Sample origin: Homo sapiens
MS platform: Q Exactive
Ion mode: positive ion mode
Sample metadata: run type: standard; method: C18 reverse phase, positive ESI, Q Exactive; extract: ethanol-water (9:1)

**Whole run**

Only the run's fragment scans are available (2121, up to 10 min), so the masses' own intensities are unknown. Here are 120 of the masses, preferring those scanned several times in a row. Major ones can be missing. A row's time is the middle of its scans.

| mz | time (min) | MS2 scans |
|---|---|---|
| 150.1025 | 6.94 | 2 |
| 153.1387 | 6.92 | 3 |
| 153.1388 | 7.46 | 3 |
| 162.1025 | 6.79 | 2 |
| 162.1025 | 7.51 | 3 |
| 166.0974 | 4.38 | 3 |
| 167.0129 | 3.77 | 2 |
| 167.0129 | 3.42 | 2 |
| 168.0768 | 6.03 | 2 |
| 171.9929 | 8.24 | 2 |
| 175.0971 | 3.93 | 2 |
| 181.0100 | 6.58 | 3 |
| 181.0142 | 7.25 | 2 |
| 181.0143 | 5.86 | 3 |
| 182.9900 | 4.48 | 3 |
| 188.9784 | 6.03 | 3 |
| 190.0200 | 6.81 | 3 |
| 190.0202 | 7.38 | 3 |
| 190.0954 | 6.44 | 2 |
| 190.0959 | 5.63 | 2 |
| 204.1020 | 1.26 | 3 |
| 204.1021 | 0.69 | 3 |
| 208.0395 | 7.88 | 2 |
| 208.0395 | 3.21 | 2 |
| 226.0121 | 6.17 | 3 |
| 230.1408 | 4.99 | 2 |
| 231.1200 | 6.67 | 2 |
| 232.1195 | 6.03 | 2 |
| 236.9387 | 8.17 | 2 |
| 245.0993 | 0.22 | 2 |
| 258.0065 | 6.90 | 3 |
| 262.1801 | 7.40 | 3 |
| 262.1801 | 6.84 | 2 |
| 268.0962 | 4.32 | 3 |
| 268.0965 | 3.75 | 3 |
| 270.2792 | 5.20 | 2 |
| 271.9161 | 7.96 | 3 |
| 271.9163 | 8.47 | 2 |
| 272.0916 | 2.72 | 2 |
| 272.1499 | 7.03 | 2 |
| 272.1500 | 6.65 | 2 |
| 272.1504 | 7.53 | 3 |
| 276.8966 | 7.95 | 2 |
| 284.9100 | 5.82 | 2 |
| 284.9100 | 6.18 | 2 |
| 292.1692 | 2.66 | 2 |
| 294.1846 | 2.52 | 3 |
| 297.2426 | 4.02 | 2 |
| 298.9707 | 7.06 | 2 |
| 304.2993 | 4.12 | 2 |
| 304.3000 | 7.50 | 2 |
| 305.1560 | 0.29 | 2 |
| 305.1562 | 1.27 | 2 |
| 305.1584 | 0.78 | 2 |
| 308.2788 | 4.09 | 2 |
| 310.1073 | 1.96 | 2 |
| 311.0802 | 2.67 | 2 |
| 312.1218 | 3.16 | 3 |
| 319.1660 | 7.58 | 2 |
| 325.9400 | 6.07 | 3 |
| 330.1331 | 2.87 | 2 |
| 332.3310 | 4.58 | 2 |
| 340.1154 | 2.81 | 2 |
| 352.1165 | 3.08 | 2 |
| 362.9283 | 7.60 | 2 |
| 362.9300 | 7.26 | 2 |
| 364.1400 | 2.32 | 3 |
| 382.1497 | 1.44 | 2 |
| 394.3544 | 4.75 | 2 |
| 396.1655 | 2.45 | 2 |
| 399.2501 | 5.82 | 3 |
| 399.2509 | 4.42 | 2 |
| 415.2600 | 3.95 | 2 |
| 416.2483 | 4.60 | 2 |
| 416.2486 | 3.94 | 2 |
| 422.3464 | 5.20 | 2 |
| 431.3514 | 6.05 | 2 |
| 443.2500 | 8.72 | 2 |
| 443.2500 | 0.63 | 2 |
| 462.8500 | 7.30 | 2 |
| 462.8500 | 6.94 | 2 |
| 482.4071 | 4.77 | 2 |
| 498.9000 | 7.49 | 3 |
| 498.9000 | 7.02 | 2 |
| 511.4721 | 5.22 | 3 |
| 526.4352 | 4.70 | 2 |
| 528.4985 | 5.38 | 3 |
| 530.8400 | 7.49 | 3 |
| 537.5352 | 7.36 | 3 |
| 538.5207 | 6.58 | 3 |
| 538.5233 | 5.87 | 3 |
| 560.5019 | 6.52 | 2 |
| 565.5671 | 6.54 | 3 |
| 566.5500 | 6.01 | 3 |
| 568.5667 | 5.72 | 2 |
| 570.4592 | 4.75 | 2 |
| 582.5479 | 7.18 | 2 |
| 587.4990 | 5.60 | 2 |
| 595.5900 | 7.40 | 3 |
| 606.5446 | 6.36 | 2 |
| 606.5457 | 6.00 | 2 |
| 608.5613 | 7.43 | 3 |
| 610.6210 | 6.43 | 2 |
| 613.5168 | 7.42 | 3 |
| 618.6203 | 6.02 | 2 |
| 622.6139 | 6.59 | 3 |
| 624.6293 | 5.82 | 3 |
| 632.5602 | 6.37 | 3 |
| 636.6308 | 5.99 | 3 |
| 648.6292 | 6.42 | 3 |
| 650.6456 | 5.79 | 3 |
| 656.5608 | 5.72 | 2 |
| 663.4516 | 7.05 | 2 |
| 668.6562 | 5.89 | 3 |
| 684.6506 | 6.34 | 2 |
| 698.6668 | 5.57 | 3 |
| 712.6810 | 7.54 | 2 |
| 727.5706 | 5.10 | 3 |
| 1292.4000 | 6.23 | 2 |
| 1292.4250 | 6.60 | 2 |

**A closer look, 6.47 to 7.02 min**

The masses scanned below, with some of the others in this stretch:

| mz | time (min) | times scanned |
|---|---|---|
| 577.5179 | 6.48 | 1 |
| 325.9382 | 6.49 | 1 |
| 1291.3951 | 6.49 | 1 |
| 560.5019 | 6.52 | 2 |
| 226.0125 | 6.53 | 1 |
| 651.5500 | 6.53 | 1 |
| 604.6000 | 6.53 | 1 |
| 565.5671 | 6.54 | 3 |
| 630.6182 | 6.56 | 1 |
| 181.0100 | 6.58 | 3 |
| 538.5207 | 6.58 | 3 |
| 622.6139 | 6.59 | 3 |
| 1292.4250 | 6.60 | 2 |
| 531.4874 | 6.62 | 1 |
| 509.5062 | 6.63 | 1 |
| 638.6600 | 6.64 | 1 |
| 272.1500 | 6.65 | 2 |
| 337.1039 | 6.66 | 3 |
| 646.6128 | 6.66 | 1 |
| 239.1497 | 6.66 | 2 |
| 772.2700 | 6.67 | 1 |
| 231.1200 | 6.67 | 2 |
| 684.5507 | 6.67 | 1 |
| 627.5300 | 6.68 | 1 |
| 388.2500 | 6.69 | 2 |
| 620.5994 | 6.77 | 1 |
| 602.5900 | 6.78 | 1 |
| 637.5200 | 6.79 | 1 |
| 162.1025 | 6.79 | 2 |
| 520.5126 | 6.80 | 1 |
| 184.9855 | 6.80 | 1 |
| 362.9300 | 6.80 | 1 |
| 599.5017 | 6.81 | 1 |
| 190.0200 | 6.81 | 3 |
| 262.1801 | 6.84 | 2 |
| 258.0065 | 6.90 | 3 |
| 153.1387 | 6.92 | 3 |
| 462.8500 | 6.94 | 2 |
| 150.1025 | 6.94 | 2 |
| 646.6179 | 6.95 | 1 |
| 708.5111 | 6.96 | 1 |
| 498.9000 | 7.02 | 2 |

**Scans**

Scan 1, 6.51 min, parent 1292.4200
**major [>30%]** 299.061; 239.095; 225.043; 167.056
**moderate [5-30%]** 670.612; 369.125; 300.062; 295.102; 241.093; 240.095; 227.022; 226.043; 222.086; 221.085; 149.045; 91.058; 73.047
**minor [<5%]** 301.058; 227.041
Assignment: Likely siloxane background ion. (p = 0.95)

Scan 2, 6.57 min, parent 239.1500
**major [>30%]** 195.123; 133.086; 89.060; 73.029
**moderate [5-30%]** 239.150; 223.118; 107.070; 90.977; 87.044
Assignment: [M+H]+ of C10H22O6, probably pentaethylene glycol, OCCOCCOCCOCCOCCO. (p = 0.88). Likely class: Organooxygen compounds.
Peaks:
  m/z 73.029 C3H5O2+
  m/z 87.044 C4H7O2+
  m/z 89.060 C4H9O2+ (C6H14O4 lost)
  m/z 107.070 C4H11O3+ (C6H12O3 lost)
  m/z 133.086 C6H13O3+ (C4H10O3 lost)
  m/z 195.123 C8H19O5+ (C2H4O lost)
  m/z 223.118 C9H19O6+ (CH4 lost)
  m/z 239.150 precursor
Candidates for C10H22O6 [M+H]+, with the chance of each:
  pentaethylene glycol, OCCOCCOCCOCCOCCO: 88%
  none of these: 12%

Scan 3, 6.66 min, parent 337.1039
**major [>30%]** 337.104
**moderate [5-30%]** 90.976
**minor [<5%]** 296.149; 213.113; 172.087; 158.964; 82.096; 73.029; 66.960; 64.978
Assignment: Ion formula C18H18NaO5+; adduct and structure open. Another ion of the same compound would help confirm this.

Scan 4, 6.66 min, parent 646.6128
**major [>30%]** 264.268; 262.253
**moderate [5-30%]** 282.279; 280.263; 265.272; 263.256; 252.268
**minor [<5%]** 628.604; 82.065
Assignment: ceramide; Cer 42:3;O2; C42H79NO3; [M+H]+.
Peaks:
  m/z 82.065 C5H8N+
  m/z 252.268 C17H34N+
  m/z 262.253 C18H32N+
  m/z 264.268 C18H34N+
  m/z 280.263 C18H34NO+
  m/z 282.279 C18H36NO+
  m/z 628.604 C42H78NO2+ (H2O lost)

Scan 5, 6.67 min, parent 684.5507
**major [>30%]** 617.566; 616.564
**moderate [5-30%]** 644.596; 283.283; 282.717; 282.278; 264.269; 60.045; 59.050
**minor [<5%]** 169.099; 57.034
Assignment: Low-mass fragments fit 60.045 C2H6NO+, 59.050 C3H7O+.

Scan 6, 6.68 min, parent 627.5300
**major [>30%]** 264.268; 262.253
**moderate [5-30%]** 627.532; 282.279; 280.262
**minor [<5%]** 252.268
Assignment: Formula candidates: C36H71N2O6+, score 0.42.

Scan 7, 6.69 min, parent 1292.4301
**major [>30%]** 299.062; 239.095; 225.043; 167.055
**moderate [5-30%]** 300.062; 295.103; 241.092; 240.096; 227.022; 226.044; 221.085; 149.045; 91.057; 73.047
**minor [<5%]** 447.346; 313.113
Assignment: Likely siloxane background ion. (p = 0.95)

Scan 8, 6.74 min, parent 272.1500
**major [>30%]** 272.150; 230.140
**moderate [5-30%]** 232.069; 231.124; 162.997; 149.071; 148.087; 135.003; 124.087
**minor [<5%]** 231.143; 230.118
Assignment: Tentative composition C14H18N5O+. Another ion of the same compound would help confirm this. (p = 0.58).
Peaks:
  m/z 124.087 C6H10N3+ (C8H8N2O lost)
  m/z 148.087 C8H10N3+ (C6H8N2O lost)
  m/z 149.071 C8H9N2O+ (C6H9N3 lost)
  m/z 230.140 C12H16N5+ (C2H2O lost)
  m/z 231.124 C12H15N4O+ (C2H3N lost)
  m/z 272.150 precursor

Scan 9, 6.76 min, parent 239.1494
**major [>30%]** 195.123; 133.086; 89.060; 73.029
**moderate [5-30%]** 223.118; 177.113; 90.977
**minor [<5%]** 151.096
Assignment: [M+H]+ of C10H22O6, probably pentaethylene glycol, OCCOCCOCCOCCOCCO. (p = 0.88). Likely class: Organooxygen compounds.
Peaks:
  m/z 73.029 C3H5O2+
  m/z 89.060 C4H9O2+ (C6H14O4 lost)
  m/z 133.086 C6H13O3+ (C4H10O3 lost)
  m/z 151.096 C6H15O4+ (C4H8O2 lost)
  m/z 177.113 C8H17O4+ (C2H6O2 lost)
  m/z 195.123 C8H19O5+ (C2H4O lost)
  m/z 223.118 C9H19O6+ (CH4 lost)
Candidates for C10H22O6 [M+H]+, with the chance of each:
  pentaethylene glycol, OCCOCCOCCOCCOCCO: 88%
  none of these: 12%

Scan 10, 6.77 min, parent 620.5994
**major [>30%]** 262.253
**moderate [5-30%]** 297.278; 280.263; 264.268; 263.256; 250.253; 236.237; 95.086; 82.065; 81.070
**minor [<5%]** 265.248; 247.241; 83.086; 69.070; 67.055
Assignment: Ion C40H78NO3+, likely [M+H]+ of C40H77NO3; structure open. (p = 0.95).
Peaks:
  m/z 67.055 C5H7+
  m/z 69.070 C5H9+
  m/z 81.070 C6H9+
  m/z 82.065 C5H8N+
  m/z 83.086 C6H11+
  m/z 95.086 C7H11+
  m/z 236.237 C16H30N+
  m/z 247.241 C18H31+
  m/z 250.253 C17H32N+
  m/z 262.253 C18H32N+
  m/z 264.268 C18H34N+
  m/z 280.263 C18H34NO+
  m/z 297.278 C19H37O2+

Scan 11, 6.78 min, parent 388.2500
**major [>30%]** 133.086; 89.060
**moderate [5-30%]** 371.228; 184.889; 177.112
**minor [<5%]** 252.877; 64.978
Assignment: [M+NH4]+ of C16H34O9, probably Octaethylene glycol, OCCOCCOCCOCCOCCOCCOCCOCCO. (p = 0.89). Likely class: Organooxygen compounds.
Peaks:
  m/z 89.060 C4H9O2+
  m/z 133.086 C6H13O3+
  m/z 177.112 C8H17O4+
  m/z 371.228 C16H35O9+ (NH3 lost)
Candidates for C16H34O9 [M+NH4]+, with the chance of each:
  Octaethylene glycol, OCCOCCOCCOCCOCCOCCOCCOCCO: 89%
  none of these: 11%

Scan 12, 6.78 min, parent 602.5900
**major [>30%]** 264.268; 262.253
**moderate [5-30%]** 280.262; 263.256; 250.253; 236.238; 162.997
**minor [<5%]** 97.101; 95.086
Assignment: Comes out with scan 10, and the two masses fit one molecule, C40H77NO3, as [M+H]+ there and [M+H-H2O]+ here. ceramide; Cer 40:2;O2; C40H77NO3; [M+H-H2O]+.
Peaks:
  m/z 95.086 C7H11+
  m/z 97.101 C7H13+
  m/z 236.238 C16H30N+
  m/z 250.253 C17H32N+
  m/z 262.253 C18H32N+
  m/z 264.268 C18H34N+
  m/z 280.262 C18H34NO+

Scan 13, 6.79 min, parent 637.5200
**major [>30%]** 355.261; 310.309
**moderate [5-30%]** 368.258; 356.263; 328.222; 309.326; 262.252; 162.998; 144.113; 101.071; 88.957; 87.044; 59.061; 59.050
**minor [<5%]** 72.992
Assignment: Low-mass fragments fit 101.071 C4H9N2O+, 87.044 C4H7O2+, 59.061 C2H7N2+, 59.050 C3H7O+.

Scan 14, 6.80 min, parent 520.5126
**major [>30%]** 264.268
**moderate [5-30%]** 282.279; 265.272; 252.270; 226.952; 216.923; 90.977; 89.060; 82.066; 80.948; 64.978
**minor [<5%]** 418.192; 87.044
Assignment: Tentative composition C34H66NO2+. Another ion of the same compound would help confirm this. (p = 0.71).
Peaks:
  m/z 82.066 C5H8N+
  m/z 87.044 C4H7O2+
  m/z 252.270 C17H34N+
  m/z 264.268 C18H34N+
  m/z 282.279 C18H36NO+

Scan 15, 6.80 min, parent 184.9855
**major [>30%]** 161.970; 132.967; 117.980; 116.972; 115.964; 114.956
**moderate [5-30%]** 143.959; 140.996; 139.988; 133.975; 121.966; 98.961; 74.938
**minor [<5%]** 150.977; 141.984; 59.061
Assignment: Likely inorganic or metal-containing ion. (p = 0.80)

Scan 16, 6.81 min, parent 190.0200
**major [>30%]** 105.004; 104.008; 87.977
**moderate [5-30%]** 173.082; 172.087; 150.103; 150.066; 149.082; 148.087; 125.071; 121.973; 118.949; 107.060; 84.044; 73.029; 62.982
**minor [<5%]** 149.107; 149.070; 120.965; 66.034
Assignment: Unassigned.

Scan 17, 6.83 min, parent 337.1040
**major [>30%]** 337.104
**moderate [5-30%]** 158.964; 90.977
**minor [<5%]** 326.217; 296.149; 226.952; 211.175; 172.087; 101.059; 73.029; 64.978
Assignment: Ion formula C18H18NaO5+; adduct and structure open. Another ion of the same compound would help confirm this.

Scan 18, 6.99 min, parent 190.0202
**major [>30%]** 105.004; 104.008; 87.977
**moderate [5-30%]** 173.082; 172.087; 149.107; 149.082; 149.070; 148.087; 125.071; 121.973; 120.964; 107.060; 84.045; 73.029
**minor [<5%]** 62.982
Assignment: No confident match or formula.

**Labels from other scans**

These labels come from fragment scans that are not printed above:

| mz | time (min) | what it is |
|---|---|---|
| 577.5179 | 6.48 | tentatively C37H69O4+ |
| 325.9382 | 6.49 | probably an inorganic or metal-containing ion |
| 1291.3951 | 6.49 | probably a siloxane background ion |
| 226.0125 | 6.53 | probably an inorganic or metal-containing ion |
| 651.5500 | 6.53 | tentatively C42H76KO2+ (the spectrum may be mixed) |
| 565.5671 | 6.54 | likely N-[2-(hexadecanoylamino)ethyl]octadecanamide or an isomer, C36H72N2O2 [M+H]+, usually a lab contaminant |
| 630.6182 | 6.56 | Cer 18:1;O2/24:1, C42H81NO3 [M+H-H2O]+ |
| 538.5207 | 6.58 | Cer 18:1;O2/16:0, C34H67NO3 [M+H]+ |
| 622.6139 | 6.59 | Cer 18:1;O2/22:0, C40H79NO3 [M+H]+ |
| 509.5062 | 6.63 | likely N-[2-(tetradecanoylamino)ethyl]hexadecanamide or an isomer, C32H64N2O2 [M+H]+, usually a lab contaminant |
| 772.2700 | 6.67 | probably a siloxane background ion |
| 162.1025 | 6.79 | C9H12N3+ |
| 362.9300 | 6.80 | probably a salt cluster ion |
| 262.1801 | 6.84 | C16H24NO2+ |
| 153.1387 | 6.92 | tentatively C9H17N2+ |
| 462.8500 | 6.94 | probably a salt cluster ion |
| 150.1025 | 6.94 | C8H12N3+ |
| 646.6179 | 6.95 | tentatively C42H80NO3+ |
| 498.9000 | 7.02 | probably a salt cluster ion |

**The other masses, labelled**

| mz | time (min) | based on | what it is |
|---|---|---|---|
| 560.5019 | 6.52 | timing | probably [M+Na]+ of the molecule that gives 538.5207 (Cer 18:1;O2/16:0) |
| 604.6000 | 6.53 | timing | probably [M+H-H2O]+ of the molecule that gives 622.6139 (Cer 18:1;O2/22:0) |
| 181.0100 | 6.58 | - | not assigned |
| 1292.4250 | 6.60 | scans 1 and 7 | probably a siloxane background ion |
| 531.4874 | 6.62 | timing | probably [M+Na]+ of the molecule that gives 509.5062 (C32H64N2O2), usually a lab contaminant |
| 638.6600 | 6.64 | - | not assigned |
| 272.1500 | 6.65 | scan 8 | tentatively C14H18N5O+ |
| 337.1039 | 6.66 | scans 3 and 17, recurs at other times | probably C18H18NaO5+ (perhaps background, or a peak's tail) |
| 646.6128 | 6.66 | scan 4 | Cer 42:3;O2, C42H79NO3 [M+H]+ |
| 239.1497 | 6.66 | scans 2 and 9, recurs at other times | likely pentaethylene glycol, C10H22O6 [M+H]+, usually a lab contaminant (perhaps background, or a peak's tail) |
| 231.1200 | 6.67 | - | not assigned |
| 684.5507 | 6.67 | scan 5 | not assigned |
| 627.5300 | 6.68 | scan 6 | not assigned |
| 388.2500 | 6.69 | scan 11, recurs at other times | likely Octaethylene glycol, C16H34O9 [M+NH4]+, usually a lab contaminant (perhaps background, or a peak's tail) |
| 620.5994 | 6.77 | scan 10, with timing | probably [M+H]+ of the molecule that gives 602.5900 (Cer 40:2;O2) |
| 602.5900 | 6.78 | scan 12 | Cer 40:2;O2, C40H77NO3 [M+H-H2O]+ |
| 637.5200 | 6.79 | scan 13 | not assigned |
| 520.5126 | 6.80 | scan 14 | tentatively C34H66NO2+ |
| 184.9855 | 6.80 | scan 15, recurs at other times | probably an inorganic or metal-containing ion (perhaps background, or a peak's tail) |
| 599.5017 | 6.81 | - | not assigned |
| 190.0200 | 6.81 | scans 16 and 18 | not assigned |
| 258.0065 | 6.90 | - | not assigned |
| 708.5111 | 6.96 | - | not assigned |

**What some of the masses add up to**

- At 6.58 min, 2 masses probably come from one molecule, Cer 18:1;O2/16:0 (C34H67NO3): 538.5207 [M+H]+ and 560.5019 [M+Na]+.
- At 6.59 min, 2 masses probably come from one molecule, Cer 18:1;O2/22:0 (C40H79NO3): 622.6139 [M+H]+ and 604.6000 [M+H-H2O]+.
- At 6.63 min, 2 masses probably come from one molecule, likely N-[2-(tetradecanoylamino)ethyl]hexadecanamide or an isomer (C32H64N2O2), usually a lab contaminant: 509.5062 [M+H]+ and 531.4874 [M+Na]+.
- At 6.78 min, 2 masses probably come from one molecule, Cer 40:2;O2 (C40H77NO3): 602.5900 [M+H-H2O]+ and 620.5994 [M+H]+.